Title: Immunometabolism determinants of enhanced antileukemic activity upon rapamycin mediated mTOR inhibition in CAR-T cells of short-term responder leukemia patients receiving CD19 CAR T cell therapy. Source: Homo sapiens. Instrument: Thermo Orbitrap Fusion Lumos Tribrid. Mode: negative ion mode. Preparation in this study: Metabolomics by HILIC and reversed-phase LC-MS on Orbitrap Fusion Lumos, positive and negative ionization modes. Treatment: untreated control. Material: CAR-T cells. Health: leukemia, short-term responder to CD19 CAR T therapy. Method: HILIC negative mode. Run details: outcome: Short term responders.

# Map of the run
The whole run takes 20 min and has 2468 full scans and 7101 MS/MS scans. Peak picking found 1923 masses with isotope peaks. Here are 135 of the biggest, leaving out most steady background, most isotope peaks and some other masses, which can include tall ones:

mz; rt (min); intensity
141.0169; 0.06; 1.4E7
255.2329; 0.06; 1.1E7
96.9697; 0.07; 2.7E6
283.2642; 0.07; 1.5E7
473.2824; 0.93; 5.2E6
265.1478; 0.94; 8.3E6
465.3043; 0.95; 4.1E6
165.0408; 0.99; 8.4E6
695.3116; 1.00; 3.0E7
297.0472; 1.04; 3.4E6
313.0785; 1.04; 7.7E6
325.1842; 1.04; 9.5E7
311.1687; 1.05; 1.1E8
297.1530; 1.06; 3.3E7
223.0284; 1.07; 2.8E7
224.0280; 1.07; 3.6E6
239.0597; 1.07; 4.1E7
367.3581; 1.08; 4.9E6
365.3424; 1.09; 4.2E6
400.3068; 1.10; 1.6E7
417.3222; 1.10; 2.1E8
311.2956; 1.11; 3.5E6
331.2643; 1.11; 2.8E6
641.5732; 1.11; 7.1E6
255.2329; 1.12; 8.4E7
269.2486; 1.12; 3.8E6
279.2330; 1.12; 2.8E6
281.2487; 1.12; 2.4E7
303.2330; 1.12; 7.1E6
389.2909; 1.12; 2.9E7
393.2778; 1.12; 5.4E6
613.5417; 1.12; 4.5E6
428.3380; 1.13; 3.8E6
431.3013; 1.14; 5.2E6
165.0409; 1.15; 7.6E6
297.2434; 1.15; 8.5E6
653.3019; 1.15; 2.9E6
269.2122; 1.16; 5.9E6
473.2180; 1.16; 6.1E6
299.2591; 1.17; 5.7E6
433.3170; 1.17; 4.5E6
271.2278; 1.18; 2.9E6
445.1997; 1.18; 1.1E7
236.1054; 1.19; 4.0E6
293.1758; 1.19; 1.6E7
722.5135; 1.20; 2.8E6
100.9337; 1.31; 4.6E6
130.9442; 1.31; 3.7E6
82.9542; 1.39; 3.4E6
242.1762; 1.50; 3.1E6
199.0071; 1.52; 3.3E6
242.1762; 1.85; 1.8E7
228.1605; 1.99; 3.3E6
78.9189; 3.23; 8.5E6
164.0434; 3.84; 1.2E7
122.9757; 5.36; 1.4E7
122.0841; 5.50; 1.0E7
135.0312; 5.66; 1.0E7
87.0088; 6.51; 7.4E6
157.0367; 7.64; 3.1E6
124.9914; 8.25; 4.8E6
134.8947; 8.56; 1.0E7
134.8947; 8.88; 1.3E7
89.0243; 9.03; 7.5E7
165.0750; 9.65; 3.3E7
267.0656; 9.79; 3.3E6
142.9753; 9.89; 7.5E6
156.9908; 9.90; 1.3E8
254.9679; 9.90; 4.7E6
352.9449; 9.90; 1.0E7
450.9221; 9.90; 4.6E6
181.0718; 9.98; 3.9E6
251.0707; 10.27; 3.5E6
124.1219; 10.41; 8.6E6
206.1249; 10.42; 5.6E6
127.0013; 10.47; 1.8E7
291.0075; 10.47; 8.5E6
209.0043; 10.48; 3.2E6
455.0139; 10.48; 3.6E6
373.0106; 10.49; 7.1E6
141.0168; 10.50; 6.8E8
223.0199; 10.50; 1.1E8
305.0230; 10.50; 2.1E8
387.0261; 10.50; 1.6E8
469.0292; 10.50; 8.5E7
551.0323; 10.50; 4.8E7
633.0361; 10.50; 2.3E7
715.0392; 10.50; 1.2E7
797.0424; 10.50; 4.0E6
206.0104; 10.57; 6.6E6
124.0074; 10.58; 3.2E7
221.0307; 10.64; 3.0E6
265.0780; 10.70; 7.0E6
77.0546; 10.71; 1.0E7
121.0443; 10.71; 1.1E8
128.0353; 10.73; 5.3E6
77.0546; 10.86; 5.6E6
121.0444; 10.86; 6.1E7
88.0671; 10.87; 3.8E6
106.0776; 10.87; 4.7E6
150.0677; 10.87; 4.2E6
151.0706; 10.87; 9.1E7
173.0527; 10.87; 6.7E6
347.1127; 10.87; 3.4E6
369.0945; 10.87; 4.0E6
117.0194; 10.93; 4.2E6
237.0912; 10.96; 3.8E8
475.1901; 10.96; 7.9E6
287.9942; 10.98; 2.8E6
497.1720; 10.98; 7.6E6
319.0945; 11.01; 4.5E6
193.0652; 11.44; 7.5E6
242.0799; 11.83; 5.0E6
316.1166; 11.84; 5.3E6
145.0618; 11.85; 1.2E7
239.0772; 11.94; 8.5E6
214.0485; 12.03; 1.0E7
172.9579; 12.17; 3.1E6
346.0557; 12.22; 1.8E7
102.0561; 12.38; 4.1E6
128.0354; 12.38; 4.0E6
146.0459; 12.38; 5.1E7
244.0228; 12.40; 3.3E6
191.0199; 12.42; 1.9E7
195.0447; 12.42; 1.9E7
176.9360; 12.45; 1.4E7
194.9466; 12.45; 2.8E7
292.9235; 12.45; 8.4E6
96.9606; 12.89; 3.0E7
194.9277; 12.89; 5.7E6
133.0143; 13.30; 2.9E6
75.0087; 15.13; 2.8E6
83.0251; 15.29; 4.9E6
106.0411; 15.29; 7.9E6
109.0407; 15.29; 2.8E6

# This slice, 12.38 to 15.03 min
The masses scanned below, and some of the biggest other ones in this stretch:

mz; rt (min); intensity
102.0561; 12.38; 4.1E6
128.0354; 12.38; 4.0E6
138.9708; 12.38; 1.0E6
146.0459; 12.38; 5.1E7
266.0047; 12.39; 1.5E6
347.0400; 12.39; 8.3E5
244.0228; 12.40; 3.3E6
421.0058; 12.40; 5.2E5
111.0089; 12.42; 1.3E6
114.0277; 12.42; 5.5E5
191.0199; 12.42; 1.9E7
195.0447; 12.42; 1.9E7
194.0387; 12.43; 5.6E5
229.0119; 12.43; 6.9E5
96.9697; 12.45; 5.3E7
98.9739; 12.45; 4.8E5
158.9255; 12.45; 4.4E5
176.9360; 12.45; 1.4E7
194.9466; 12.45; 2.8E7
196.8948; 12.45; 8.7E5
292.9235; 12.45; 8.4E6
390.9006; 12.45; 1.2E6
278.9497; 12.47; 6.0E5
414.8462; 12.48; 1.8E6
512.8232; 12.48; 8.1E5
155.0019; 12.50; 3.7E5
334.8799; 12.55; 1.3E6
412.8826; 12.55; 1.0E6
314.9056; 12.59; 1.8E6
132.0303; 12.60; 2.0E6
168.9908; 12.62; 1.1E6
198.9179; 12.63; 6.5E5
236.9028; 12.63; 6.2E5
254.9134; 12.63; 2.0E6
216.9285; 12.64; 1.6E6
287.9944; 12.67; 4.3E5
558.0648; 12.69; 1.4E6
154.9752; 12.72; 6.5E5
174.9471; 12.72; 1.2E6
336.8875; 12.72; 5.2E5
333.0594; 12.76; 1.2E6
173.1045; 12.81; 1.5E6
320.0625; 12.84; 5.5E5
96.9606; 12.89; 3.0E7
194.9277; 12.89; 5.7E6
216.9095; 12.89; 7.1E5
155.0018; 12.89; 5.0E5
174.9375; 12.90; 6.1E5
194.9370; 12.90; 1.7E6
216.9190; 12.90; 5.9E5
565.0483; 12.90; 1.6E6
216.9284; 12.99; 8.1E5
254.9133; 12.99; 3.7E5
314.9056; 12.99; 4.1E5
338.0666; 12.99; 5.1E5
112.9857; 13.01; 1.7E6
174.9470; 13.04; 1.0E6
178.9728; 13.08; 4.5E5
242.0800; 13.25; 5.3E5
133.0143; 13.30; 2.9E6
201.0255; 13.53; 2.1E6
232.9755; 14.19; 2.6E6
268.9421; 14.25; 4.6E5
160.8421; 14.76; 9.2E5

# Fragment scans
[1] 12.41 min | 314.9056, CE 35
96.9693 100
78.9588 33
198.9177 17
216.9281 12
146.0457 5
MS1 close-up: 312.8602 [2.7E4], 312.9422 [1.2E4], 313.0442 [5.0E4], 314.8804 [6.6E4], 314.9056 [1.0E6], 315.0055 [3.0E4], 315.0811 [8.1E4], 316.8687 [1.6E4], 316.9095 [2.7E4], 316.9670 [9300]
Reads as inorganic or metal-containing ion.

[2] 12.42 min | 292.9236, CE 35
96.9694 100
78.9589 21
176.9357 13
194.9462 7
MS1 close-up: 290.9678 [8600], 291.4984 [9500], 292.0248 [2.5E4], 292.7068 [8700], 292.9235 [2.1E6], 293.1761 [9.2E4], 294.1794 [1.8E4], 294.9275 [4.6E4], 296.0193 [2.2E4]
Reads as inorganic or metal-containing ion.

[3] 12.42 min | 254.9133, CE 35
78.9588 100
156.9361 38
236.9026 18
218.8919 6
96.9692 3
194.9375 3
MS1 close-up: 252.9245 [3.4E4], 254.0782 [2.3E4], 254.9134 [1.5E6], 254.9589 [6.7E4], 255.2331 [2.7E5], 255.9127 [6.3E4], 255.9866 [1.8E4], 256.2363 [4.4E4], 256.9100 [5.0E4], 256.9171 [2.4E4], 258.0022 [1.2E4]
Reads as inorganic or metal-containing ion.

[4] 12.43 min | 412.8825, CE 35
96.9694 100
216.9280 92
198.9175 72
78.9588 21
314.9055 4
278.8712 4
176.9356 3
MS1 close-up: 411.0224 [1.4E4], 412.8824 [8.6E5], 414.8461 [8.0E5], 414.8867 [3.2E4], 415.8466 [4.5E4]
Reads as inorganic or metal-containing ion.

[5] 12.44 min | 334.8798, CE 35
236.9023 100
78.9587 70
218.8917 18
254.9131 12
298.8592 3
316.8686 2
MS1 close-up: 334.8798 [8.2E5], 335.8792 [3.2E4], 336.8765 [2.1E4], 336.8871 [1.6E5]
Reads as inorganic or metal-containing ion.

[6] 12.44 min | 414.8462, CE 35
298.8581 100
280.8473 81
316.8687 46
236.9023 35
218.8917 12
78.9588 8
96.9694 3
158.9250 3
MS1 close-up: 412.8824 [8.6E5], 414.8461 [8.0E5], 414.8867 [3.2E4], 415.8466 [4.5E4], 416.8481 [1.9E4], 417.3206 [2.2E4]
Reads as inorganic or metal-containing ion.

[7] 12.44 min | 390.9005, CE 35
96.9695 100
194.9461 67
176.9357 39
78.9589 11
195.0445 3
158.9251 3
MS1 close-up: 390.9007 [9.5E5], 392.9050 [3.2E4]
Reads as inorganic or metal-containing ion.

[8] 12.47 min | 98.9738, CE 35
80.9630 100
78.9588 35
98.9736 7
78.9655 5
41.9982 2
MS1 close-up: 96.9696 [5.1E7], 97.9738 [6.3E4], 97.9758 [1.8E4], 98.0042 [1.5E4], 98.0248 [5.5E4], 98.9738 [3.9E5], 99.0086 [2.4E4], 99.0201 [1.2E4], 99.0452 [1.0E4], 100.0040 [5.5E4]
Reads as inorganic or metal-containing ion. A better scan would help confirm this.

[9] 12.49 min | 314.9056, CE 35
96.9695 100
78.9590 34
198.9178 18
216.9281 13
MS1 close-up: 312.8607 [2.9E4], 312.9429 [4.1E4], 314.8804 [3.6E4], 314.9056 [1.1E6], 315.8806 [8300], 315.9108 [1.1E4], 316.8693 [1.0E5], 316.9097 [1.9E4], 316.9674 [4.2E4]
Reads as inorganic or metal-containing ion.

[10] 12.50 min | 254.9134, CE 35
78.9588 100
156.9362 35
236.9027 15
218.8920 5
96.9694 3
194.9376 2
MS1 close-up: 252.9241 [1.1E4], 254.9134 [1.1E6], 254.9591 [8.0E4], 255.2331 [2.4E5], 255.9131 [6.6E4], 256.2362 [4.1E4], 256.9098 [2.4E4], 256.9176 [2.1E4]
Reads as inorganic or metal-containing ion.

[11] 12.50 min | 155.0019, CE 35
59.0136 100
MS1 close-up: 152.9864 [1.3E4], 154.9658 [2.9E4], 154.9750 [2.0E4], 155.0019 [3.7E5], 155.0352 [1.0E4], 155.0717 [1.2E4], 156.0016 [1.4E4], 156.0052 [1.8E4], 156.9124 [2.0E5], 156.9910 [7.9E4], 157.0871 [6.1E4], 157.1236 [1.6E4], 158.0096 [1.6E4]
Best ion formula, uncertain: C3H7O5S-. The call may need more than this one scan.
Assigned peaks: 59.0136 C2H3O2-
Chance of each structure for C3H8O5S [M-H]-: LLQ, O=S(=O)(O)CC(O)CO 0.45; 2,2-dihydroxypropane-1-sulfonic acid, CC(O)(O)CS(=O)(=O)O 0.03; none of these 0.52

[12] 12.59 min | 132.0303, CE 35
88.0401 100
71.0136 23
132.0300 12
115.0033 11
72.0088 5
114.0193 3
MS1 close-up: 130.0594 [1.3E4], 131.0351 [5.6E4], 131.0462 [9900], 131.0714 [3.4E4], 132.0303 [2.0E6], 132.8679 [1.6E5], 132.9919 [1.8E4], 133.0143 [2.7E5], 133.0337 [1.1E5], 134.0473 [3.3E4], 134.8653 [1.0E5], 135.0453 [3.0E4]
[M-H]- of C4H7NO4: Aspartic acid, NC(CC(=O)O)C(=O)O.
Assigned peaks: 71.0136 C3H3O2-; 72.0088 C2H2NO2-; 88.0401 C3H6NO2-; 115.0033 C4H3O4-; 132.0300 precursor
Chance of each structure for C4H7NO4 [M-H]-: Aspartic acid, NC(CC(=O)O)C(=O)O 0.97; none of these 0.03

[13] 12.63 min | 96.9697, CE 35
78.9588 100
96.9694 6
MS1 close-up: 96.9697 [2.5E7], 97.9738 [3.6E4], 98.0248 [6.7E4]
Ion formula H2O4P-; adduct and structure open. May be an in-source fragment.
Assigned peaks: 78.9588 O3P-; 96.9694 precursor

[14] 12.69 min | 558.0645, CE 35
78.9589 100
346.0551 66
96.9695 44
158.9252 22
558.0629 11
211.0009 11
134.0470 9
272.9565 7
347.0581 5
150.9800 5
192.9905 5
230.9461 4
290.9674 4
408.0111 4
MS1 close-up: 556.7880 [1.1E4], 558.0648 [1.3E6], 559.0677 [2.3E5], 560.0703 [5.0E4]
Neutral formula C15H23N5O14P2 ([M-H]-); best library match Adenosine 5'-diphosphoribose, SMILES Nc1ncnc2c1ncn2C1OC(COP(=O)(O)OP(=O)(O)OCC2OC(O)C(O)C2O)C(O)C1O. Could also be Nc1ncnc2c1ncn2C1OC(COP(=O)(O)OP(=O)(O)OCC(O)C(O)C(O)C=O)C(O)C1O. (Nucleosides, nucleotides, and analogues / Purine nucleotides).
Assigned peaks: 78.9589 O3P-; 96.9695 H2O4P-; 134.0470 C5H4N5-; 150.9800 C3H4O5P-; 192.9905 C5H6O6P-; 211.0009 C5H8O7P-; 230.9461 C3H5O8P2-; 272.9565 C5H7O9P2-; 346.0551 C10H13N5O7P-; 408.0111 C10H12N5O9P2-; 558.0629 precursor

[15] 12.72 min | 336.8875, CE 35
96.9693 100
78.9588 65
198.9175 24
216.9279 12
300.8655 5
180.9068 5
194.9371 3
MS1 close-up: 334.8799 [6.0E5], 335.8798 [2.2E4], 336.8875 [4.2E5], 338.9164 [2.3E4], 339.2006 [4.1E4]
Reads as inorganic or metal-containing ion.

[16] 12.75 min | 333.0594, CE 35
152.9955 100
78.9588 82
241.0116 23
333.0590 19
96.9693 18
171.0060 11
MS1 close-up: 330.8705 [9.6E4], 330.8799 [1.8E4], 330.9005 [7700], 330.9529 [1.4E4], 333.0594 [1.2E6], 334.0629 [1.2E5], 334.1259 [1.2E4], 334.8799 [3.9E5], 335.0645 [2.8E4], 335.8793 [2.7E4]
C9H18O11P-; most likely C9H19O11P as [M-H]-. No structure assigned.
Assigned peaks: 78.9588 O3P-; 96.9693 H2O4P-; 152.9955 C3H6O5P-; 171.0060 C3H8O6P-; 241.0116 C6H10O8P-; 333.0590 precursor
Chance of each structure for C9H19O11P [M-H]-: Glycerylphosphoinositol, O=P(O)(OCC(O)CO)OC1C(O)C(O)C(O)C(O)C1O 0.38; O=P(O)(OCC(O)CO)OC1OC(CO)C(O)C(O)C1O 0.05; O=P(O)(OC(CO)CO)OC1C(O)C(O)C(O)C(O)C1O (in silico) 0.03; none of these 0.54

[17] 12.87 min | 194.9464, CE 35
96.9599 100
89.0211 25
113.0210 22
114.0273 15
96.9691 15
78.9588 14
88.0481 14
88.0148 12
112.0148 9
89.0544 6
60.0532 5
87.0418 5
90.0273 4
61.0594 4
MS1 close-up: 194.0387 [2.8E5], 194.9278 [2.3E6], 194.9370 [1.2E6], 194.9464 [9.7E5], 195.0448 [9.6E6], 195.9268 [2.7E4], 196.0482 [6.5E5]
Reads as inorganic or metal-containing ion. A better scan would help confirm this. The spectrum may be mixed.

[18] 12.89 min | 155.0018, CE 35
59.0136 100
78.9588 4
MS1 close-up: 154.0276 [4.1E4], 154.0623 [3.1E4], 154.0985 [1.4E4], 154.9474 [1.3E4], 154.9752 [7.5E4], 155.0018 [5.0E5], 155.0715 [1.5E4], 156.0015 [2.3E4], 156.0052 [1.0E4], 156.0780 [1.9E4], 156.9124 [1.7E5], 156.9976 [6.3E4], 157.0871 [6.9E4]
Reads as inorganic or metal-containing ion. A better scan would help confirm this.

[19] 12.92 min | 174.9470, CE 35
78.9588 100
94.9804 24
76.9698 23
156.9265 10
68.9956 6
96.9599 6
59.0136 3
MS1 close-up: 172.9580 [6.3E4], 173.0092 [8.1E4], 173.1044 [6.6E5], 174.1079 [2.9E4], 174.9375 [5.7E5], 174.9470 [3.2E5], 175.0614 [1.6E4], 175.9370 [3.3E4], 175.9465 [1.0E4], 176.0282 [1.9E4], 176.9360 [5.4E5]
Reads as inorganic or metal-containing ion. A better scan would help confirm this. The spectrum may be mixed.

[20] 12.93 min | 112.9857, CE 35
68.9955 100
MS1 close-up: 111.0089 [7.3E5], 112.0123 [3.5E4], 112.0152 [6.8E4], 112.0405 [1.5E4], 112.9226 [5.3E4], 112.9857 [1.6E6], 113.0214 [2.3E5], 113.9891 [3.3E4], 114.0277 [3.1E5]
[M-H]- of C2HF3O2, probably Trifluoroacetic acid, O=C(O)C(F)(F)F. Likely class: Carboxylic acids and derivatives. A better scan would help confirm this.
Assigned peaks: 68.9955 CF3-
Chance of each structure for C2HF3O2 [M-H]-: Trifluoroacetic acid, O=C(O)C(F)(F)F 0.78; none of these 0.22

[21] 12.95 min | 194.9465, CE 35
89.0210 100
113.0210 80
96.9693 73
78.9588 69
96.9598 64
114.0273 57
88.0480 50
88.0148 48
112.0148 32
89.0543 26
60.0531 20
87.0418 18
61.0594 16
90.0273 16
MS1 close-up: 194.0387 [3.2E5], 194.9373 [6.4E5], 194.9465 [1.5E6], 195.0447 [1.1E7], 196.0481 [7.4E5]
The ion at 96.9693 would be the monomer if this is a proton-bound dimer. Mass differences fit H3PO4 to 96.9693. Formula: undetermined. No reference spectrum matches. The spectrum may be mixed.

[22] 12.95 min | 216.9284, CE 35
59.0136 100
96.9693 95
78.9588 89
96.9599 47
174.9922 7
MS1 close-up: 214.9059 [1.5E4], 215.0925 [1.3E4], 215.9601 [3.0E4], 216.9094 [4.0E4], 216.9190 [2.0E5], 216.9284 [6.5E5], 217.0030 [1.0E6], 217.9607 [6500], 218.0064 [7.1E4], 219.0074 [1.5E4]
Reads as inorganic or metal-containing ion. A better scan would help confirm this. The spectrum may be mixed.

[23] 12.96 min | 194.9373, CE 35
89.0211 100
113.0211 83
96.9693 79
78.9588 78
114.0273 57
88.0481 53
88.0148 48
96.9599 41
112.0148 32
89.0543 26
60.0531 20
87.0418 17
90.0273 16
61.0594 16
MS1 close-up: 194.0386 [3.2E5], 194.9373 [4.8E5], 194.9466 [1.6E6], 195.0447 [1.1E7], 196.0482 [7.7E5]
Mass differences fit H3PO4 to 96.9599. Formula: undetermined. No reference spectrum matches. The spectrum may be mixed.

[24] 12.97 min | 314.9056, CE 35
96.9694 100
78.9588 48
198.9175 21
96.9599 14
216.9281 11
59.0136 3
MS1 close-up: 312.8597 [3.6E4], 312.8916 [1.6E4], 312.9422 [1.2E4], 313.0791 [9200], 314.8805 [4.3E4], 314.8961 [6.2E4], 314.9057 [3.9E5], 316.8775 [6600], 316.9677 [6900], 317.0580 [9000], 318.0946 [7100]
Reads as inorganic or metal-containing ion.

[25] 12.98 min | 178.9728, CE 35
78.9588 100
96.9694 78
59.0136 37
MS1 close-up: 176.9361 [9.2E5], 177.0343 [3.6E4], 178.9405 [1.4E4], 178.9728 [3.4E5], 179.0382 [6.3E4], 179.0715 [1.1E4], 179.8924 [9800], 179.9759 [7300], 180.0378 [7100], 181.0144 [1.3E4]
Likely salt cluster ion: C2H5O6PNa-.

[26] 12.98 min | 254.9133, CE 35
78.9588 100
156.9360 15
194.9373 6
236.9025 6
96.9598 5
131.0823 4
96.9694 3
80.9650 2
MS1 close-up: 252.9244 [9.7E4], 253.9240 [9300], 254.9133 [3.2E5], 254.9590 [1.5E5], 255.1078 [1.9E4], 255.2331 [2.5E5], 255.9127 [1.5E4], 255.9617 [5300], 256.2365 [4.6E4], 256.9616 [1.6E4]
Reads as inorganic or metal-containing ion. The spectrum may be mixed.

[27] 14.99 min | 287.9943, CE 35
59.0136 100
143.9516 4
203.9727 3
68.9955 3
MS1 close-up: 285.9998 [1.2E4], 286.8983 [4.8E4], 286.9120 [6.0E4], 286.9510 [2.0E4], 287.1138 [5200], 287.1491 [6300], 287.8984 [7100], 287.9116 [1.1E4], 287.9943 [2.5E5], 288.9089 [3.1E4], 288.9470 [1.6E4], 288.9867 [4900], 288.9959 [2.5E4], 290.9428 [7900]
Low-mass fragments fit 59.0136 C2H3O2-. Tentative formulas, best first: C8H8N3O5P2-, score 0.45. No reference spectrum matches.

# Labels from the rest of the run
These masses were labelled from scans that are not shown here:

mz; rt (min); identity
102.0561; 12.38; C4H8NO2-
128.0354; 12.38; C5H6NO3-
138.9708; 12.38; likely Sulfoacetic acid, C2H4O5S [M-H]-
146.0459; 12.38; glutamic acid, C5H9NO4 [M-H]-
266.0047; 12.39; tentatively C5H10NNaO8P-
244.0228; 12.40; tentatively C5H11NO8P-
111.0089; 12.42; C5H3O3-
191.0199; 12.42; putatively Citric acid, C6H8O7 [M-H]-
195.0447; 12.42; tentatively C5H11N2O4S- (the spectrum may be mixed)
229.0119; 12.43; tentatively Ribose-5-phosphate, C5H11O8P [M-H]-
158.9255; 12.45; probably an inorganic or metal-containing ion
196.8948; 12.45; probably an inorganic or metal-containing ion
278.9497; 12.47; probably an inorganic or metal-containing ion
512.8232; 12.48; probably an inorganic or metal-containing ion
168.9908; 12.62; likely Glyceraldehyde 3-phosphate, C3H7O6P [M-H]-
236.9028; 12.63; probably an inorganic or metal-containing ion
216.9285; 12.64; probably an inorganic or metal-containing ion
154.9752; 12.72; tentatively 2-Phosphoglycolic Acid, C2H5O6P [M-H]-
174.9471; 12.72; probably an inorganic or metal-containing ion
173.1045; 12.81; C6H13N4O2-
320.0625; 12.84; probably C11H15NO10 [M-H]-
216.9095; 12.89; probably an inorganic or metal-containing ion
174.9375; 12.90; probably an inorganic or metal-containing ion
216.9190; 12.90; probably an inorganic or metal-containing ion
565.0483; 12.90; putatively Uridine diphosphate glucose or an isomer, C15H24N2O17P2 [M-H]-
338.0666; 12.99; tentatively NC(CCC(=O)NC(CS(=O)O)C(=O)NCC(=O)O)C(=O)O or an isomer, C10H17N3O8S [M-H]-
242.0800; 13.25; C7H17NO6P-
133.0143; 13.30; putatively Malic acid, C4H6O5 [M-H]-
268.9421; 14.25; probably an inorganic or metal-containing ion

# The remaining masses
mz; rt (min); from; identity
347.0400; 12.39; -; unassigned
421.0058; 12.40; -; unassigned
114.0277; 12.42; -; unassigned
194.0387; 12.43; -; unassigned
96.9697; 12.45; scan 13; probably H2O4P-
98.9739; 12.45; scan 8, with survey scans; probably an isotope peak of 96.9697
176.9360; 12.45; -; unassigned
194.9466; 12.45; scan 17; probably an inorganic or metal-containing ion
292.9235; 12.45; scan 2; probably an inorganic or metal-containing ion
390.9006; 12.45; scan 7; probably an inorganic or metal-containing ion
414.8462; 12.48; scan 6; probably an inorganic or metal-containing ion
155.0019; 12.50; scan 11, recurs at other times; tentatively C3H7O5S- (perhaps background, or a peak's tail)
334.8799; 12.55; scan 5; probably an inorganic or metal-containing ion
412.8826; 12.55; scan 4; probably an inorganic or metal-containing ion
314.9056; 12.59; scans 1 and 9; probably an inorganic or metal-containing ion
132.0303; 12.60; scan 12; Aspartic acid, C4H7NO4 [M-H]-
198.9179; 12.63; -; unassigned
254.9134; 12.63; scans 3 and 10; probably an inorganic or metal-containing ion
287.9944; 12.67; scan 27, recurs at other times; unassigned (perhaps background, or a peak's tail)
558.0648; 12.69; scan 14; putatively Adenosine 5'-diphosphoribose or an isomer, C15H23N5O14P2 [M-H]-
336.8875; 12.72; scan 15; probably an inorganic or metal-containing ion
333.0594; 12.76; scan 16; probably C9H19O11P [M-H]-
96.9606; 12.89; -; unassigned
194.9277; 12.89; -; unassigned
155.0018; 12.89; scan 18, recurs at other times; probably an inorganic or metal-containing ion (perhaps background, or a peak's tail)
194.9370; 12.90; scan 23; unassigned
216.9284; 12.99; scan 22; probably an inorganic or metal-containing ion
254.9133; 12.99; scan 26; probably an inorganic or metal-containing ion
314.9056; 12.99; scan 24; probably an inorganic or metal-containing ion
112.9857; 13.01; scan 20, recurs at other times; likely Trifluoroacetic acid, C2HF3O2 [M-H]-, usually a lab contaminant (perhaps background, or a peak's tail)
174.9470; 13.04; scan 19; probably an inorganic or metal-containing ion
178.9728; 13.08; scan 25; probably a salt cluster ion
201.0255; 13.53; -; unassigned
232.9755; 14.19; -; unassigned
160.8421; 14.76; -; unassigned